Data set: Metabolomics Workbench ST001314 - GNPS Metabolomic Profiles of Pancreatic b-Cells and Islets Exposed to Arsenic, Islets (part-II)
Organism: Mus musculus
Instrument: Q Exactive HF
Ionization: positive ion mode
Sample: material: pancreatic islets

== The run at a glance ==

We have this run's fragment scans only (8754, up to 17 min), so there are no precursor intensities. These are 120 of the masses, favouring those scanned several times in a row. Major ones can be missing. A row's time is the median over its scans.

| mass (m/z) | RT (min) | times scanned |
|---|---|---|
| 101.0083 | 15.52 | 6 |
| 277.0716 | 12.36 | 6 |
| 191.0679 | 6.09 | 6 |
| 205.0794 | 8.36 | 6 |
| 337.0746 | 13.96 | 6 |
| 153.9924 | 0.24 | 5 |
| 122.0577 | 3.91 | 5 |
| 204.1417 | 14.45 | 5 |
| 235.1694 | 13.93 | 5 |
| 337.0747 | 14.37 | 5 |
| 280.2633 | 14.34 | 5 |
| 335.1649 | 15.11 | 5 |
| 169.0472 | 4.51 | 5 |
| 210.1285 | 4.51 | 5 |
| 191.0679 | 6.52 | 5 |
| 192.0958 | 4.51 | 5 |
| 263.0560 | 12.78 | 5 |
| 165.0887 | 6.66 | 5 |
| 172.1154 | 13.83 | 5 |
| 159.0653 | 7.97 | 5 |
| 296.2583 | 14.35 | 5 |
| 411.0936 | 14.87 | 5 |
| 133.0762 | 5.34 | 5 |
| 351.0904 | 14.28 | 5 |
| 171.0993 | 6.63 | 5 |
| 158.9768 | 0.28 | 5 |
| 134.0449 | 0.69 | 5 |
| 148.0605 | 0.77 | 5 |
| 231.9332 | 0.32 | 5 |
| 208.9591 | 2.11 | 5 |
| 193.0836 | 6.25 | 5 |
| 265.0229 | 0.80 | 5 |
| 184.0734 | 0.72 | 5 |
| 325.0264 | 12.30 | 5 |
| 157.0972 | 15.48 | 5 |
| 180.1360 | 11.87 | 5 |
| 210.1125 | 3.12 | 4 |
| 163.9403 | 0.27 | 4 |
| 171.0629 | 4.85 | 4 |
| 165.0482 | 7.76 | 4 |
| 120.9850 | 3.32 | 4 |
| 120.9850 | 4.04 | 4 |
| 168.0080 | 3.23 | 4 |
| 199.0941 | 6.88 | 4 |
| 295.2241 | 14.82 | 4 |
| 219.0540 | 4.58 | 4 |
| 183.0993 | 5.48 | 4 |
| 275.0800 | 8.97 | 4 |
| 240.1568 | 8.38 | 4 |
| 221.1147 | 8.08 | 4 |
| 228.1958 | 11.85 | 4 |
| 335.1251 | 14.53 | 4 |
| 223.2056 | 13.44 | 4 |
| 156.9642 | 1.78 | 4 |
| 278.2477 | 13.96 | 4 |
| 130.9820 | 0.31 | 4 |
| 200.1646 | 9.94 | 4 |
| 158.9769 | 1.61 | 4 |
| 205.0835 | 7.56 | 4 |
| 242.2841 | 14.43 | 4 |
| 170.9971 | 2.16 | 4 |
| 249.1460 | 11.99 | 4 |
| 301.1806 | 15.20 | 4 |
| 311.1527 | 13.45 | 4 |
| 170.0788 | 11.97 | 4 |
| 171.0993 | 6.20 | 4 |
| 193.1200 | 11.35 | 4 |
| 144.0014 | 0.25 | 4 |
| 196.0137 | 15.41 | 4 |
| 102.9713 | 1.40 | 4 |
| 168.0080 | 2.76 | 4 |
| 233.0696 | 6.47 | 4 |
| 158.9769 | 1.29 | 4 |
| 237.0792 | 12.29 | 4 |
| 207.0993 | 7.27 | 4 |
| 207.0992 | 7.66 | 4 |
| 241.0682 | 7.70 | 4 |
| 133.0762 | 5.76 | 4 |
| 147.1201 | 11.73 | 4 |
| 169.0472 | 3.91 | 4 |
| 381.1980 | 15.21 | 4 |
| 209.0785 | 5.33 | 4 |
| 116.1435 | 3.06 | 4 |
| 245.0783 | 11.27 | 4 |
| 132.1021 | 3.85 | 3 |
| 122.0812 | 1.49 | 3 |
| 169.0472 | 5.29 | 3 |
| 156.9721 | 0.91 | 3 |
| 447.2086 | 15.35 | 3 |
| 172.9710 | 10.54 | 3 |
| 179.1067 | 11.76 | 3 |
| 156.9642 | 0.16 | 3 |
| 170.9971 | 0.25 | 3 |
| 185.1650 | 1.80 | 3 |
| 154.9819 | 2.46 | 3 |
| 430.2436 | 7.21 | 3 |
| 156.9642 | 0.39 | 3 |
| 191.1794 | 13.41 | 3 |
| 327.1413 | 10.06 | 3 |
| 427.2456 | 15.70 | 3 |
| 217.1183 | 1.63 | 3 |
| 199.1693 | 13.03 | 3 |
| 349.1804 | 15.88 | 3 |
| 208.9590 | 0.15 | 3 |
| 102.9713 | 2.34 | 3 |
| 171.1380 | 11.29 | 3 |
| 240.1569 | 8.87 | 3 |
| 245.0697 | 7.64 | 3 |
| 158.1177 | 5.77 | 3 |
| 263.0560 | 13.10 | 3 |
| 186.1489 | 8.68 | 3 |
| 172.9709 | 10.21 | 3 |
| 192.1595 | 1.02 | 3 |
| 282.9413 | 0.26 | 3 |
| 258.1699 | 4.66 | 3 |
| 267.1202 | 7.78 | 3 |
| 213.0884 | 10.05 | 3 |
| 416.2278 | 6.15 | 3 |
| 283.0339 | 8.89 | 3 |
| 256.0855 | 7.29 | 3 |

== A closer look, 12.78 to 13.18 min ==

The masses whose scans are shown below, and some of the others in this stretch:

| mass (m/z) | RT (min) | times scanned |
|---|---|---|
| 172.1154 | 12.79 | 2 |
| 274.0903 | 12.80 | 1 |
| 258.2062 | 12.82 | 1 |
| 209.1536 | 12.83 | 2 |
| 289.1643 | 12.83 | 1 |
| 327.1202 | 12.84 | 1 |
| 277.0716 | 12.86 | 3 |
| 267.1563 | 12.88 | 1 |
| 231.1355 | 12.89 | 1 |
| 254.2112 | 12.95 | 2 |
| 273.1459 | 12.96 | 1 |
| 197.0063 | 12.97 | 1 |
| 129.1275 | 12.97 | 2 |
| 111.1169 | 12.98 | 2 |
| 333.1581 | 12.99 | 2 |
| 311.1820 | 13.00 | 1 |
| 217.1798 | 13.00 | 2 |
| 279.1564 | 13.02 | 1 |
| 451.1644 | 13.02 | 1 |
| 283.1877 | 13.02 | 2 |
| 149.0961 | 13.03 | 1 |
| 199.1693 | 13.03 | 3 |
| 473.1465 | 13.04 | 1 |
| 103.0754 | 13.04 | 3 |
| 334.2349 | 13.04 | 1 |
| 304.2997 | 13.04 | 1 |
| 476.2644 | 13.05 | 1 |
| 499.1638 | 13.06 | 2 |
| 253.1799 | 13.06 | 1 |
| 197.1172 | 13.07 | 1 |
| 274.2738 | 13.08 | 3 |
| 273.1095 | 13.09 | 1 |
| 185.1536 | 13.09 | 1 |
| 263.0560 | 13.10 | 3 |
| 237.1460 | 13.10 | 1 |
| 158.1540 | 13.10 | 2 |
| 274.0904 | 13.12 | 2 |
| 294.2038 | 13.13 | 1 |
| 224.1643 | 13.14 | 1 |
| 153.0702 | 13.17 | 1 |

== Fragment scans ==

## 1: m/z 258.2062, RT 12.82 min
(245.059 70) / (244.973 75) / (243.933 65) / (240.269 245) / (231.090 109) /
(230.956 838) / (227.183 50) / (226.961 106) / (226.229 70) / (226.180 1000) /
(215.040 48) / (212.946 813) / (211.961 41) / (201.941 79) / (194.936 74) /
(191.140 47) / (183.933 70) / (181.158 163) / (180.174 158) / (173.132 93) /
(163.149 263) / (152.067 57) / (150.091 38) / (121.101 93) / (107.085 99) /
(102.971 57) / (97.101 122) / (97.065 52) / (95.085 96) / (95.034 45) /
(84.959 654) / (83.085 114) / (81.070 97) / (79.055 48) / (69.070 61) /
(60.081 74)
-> C14H28NO3+; most likely C14H27NO3 as [M+H]+. No structure assigned. Much of the strong signal is not assigned to this ion.

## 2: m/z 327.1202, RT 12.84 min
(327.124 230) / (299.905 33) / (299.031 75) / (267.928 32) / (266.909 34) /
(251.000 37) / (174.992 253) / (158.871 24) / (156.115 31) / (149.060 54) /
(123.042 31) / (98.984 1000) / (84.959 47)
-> Ion formula probably C14H24KO6+. This ion alone may not settle the call. (p = 0.89).
Assigned peaks: 149.060 C9H9O2+ | 98.984 C2H4KO2+

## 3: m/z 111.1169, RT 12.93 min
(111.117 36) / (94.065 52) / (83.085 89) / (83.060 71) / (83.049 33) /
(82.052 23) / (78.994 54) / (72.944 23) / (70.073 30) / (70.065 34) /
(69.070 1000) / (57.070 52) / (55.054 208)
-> Ion formula C8H15+; adduct and structure open. (p = 1.00).
Assigned peaks: 111.117 C8H15+ (precursor) | 83.085 C6H11+ | 69.070 C5H9+ | 57.070 C4H9+ | 55.054 C4H7+

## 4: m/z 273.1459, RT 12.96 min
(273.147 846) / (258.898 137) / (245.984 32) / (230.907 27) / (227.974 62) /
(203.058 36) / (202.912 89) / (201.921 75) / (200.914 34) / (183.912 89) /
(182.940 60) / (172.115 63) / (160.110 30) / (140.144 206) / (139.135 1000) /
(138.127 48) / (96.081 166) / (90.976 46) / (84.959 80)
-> No formula scored well. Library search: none.

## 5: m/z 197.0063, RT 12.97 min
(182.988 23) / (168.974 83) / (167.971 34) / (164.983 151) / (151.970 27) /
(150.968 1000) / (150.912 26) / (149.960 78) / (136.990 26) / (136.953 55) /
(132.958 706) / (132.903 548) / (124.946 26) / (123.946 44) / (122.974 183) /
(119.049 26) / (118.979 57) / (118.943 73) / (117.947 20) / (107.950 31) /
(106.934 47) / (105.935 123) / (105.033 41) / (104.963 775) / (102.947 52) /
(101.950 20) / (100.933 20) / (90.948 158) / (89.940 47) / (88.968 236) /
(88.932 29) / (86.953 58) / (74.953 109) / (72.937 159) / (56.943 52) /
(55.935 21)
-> Likely inorganic or metal-containing ion. (p = 0.80)

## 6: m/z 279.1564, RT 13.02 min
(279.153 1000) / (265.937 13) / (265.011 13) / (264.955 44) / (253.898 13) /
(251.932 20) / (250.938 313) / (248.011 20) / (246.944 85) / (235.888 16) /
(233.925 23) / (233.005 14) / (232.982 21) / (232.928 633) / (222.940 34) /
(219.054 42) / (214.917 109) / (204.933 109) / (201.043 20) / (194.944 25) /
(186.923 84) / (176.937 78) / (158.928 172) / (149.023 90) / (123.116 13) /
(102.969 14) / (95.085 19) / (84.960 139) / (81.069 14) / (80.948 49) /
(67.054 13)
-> Likely inorganic or metal-containing ion. (p = 0.80)

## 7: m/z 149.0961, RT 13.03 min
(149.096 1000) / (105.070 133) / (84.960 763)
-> Ion formula probably C10H13O+.

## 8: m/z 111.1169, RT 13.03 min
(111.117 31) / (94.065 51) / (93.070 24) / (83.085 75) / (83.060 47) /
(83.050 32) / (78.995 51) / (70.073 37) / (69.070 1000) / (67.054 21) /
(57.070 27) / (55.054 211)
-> Ion formula C8H15+; adduct and structure open. (p = 1.00).
Assigned peaks: 111.117 C8H15+ (precursor) | 83.085 C6H11+ | 69.070 C5H9+ | 55.054 C4H7+

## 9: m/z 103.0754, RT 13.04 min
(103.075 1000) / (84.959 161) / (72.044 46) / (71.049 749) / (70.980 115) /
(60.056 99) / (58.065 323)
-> C5H11O2+; most likely C5H10O2 as [M+H]+. No structure assigned. (p = 0.93).
Assigned peaks: 103.075 C5H11O2+ (precursor) | 71.049 C4H7O+
Possible structures for C5H10O2 [M+H]+ (probability): Methyl isobutyrate, COC(=O)C(C)C, p=44% | Methyl butyrate, CCCC(=O)OC, p=9% | not listed, p=47%

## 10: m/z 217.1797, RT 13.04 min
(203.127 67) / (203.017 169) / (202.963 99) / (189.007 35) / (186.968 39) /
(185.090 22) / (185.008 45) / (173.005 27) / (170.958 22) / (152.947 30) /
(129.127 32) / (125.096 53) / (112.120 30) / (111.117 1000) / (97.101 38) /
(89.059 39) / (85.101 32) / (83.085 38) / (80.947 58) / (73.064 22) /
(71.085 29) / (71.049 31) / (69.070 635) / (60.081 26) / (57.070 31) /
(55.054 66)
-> C12H25O3+; most likely C12H24O3 as [M+H]+. No structure assigned. (p = 0.98).
Assigned peaks: 111.117 C8H15+ | 69.070 C5H9+ | 55.054 C4H7+
Possible structures for C12H24O3 [M+H]+ (probability): CC(C)C(=O)OCC(C)(C)C(O)C(C)C, p=20% | not listed, p=80%

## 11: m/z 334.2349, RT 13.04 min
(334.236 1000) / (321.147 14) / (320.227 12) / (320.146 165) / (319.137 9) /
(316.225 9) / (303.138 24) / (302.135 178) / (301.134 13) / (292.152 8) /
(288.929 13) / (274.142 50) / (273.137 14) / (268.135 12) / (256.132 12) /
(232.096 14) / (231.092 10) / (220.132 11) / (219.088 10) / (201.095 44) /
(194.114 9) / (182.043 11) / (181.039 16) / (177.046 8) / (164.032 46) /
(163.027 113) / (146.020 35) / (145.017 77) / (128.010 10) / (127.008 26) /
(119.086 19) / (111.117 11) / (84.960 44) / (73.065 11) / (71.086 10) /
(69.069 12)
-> No formula scored well. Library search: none.

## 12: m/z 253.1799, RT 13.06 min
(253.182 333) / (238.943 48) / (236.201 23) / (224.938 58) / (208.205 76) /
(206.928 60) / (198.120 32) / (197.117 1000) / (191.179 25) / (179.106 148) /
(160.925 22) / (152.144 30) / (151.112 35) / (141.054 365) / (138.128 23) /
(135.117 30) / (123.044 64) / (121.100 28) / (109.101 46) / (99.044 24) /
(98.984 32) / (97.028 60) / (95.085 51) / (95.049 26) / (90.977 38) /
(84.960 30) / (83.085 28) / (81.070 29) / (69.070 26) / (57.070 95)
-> C15H25O3+; most likely C15H24O3 as [M+H]+. No structure assigned. (p = 0.91).
Assigned peaks: 253.182 C15H25O3+ (precursor) | 197.117 C11H17O3+ | 179.106 C11H15O2+ | 141.054 C7H9O3+ | 123.044 C7H7O2+ | 109.101 C8H13+ | 97.028 C5H5O2+ | 95.085 C7H11+ | 57.070 C4H9+
Possible structures for C15H24O3 [M+H]+ (probability): 5,7-ditert-butyl-8-oxabicyclo[3.2.1]octane-3,6-dione, CC(C)(C)C1C(=O)C2(C(C)(C)C)CC(=O)CC1O2, p=9% | CC(C)(C)CC(=O)C=CC=CC(=O)OC(C)(C)C (in silico), p=4% | not listed, p=87%

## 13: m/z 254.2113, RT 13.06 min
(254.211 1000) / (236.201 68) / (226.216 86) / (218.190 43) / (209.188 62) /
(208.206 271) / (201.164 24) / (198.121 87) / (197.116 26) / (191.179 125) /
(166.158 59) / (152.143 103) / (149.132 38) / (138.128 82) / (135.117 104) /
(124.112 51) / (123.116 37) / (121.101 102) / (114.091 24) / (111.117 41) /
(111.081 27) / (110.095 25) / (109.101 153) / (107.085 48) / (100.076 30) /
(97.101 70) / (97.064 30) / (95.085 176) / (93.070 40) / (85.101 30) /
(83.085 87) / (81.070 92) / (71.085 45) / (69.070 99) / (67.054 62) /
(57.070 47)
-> Ion formula C15H28NO2+; adduct and structure open. (p = 0.99).
Assigned peaks: 254.211 C15H28NO2+ (precursor) | 236.201 C15H26NO+ | 226.216 C14H28NO+ | 218.190 C15H24N+ | 208.206 C14H26N+ | 201.164 C15H21+ | 191.179 C14H23+ | 166.158 C11H20N+ | 152.143 C10H18N+ | 149.132 C11H17+ | 138.128 C9H16N+ | 135.117 C10H15+ | 124.112 C8H14N+ | 123.116 C9H15+ | 121.101 C9H13+ | 114.091 C6H12NO+ | 111.117 C8H15+ | 111.081 C7H11O+ | 109.101 C8H13+ | 107.085 C8H11+ | 100.076 C5H10NO+ | 97.101 C7H13+ | 97.064 C6H9O+ | 95.085 C7H11+ | 93.070 C7H9+ | 85.101 C6H13+ | 83.085 C6H11+ | 81.070 C6H9+ | 71.085 C5H11+ | 69.070 C5H9+ | 67.054 C5H7+ | 57.070 C4H9+

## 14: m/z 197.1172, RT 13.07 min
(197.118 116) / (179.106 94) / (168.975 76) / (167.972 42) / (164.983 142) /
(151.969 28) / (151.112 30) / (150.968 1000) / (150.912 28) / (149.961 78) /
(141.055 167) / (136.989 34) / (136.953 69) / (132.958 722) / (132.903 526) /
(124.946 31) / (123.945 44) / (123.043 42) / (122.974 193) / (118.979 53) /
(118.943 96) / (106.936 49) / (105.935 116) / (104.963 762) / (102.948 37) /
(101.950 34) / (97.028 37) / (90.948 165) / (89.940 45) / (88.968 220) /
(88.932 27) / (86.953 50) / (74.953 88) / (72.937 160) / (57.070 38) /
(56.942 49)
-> Ion formula probably C11H17O3+. This spectrum alone may not be enough to confirm it. Much of the strong signal is not assigned to this ion.

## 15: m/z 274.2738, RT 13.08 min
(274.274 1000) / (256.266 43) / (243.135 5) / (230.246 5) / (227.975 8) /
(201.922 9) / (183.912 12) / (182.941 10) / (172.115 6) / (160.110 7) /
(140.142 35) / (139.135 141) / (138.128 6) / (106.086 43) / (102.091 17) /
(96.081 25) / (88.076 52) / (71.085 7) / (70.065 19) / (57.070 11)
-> Ion formula C16H36NO2+; adduct and structure open. (p = 1.00).
Assigned peaks: 274.274 C16H36NO2+ (precursor) | 71.085 C5H11+ | 57.070 C4H9+

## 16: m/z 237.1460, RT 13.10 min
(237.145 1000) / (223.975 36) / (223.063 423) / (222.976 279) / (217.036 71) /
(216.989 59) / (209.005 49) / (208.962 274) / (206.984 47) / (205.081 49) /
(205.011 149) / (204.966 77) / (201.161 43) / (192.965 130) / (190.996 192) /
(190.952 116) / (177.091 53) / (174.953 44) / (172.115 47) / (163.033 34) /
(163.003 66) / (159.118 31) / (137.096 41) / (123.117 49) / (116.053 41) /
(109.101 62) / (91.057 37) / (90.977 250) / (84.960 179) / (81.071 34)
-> Likely siloxane background ion. (p = 0.95)

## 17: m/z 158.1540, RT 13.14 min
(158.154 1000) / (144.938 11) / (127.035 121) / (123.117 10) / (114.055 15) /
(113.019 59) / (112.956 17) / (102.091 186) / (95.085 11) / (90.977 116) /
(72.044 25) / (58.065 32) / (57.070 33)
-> Ion formula probably C9H20NO+.

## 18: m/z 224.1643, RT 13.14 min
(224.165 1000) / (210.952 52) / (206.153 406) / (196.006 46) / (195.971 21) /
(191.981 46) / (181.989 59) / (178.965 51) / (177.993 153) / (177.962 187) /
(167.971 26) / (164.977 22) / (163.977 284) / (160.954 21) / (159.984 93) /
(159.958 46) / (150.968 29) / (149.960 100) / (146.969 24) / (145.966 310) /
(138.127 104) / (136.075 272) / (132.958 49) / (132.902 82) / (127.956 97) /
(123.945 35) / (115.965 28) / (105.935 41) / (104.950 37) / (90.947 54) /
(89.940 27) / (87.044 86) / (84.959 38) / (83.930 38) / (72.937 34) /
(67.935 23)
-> C13H22NO2+; most likely C13H21NO2 as [M+H]+. No structure assigned.

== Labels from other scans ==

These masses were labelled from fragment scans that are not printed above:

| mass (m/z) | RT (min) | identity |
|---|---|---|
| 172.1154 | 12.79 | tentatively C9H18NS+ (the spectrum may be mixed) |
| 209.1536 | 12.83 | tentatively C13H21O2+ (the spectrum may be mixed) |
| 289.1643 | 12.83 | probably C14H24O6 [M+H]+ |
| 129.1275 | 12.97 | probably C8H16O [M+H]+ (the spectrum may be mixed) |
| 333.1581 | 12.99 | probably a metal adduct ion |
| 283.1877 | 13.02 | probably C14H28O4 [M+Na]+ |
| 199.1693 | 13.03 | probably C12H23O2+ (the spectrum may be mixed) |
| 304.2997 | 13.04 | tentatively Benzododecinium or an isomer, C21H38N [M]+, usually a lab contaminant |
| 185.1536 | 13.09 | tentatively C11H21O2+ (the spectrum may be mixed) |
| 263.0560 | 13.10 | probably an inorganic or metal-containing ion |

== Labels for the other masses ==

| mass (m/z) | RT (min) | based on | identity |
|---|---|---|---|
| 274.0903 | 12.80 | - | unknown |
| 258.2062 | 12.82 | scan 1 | probably C14H27NO3 [M+H]+ (the spectrum may be mixed) |
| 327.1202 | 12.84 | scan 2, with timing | probably [M+K]+ of the molecule that gives 289.1643 (C14H24O6) |
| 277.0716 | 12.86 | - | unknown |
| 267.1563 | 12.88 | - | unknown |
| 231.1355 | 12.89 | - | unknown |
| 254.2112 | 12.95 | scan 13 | C15H28NO2+ |
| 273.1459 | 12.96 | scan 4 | unknown |
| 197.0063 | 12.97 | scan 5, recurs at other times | probably an inorganic or metal-containing ion (perhaps background, or a peak's tail) |
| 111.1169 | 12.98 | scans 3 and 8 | C8H15+ |
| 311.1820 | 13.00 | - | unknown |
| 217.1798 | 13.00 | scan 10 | probably C12H24O3 [M+H]+ |
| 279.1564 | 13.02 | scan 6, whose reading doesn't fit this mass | unknown |
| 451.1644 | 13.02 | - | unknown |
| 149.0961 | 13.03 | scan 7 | tentatively C10H13O+ |
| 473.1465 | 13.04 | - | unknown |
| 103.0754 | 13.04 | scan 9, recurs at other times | probably C5H10O2 [M+H]+ (perhaps background, or a peak's tail) |
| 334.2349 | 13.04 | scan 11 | unknown |
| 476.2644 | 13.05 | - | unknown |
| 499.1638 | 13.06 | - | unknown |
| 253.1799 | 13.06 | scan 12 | probably C15H24O3 [M+H]+ |
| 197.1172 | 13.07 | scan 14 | tentatively C11H17O3+ (the spectrum may be mixed) |
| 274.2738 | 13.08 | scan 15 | C16H36NO2+ |
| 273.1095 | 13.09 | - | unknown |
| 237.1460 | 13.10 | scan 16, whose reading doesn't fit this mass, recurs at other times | unknown (perhaps background, or a peak's tail) |
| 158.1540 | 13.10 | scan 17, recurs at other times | tentatively C9H20NO+ (perhaps background, or a peak's tail) |
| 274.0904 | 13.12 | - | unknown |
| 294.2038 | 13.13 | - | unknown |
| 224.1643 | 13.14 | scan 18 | probably C13H21NO2 [M+H]+ |
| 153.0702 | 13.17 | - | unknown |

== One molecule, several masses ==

- At 12.83 min, 2 masses probably come from one molecule, C14H24O6: 289.1643 [M+H]+ and 327.1202 [M+K]+.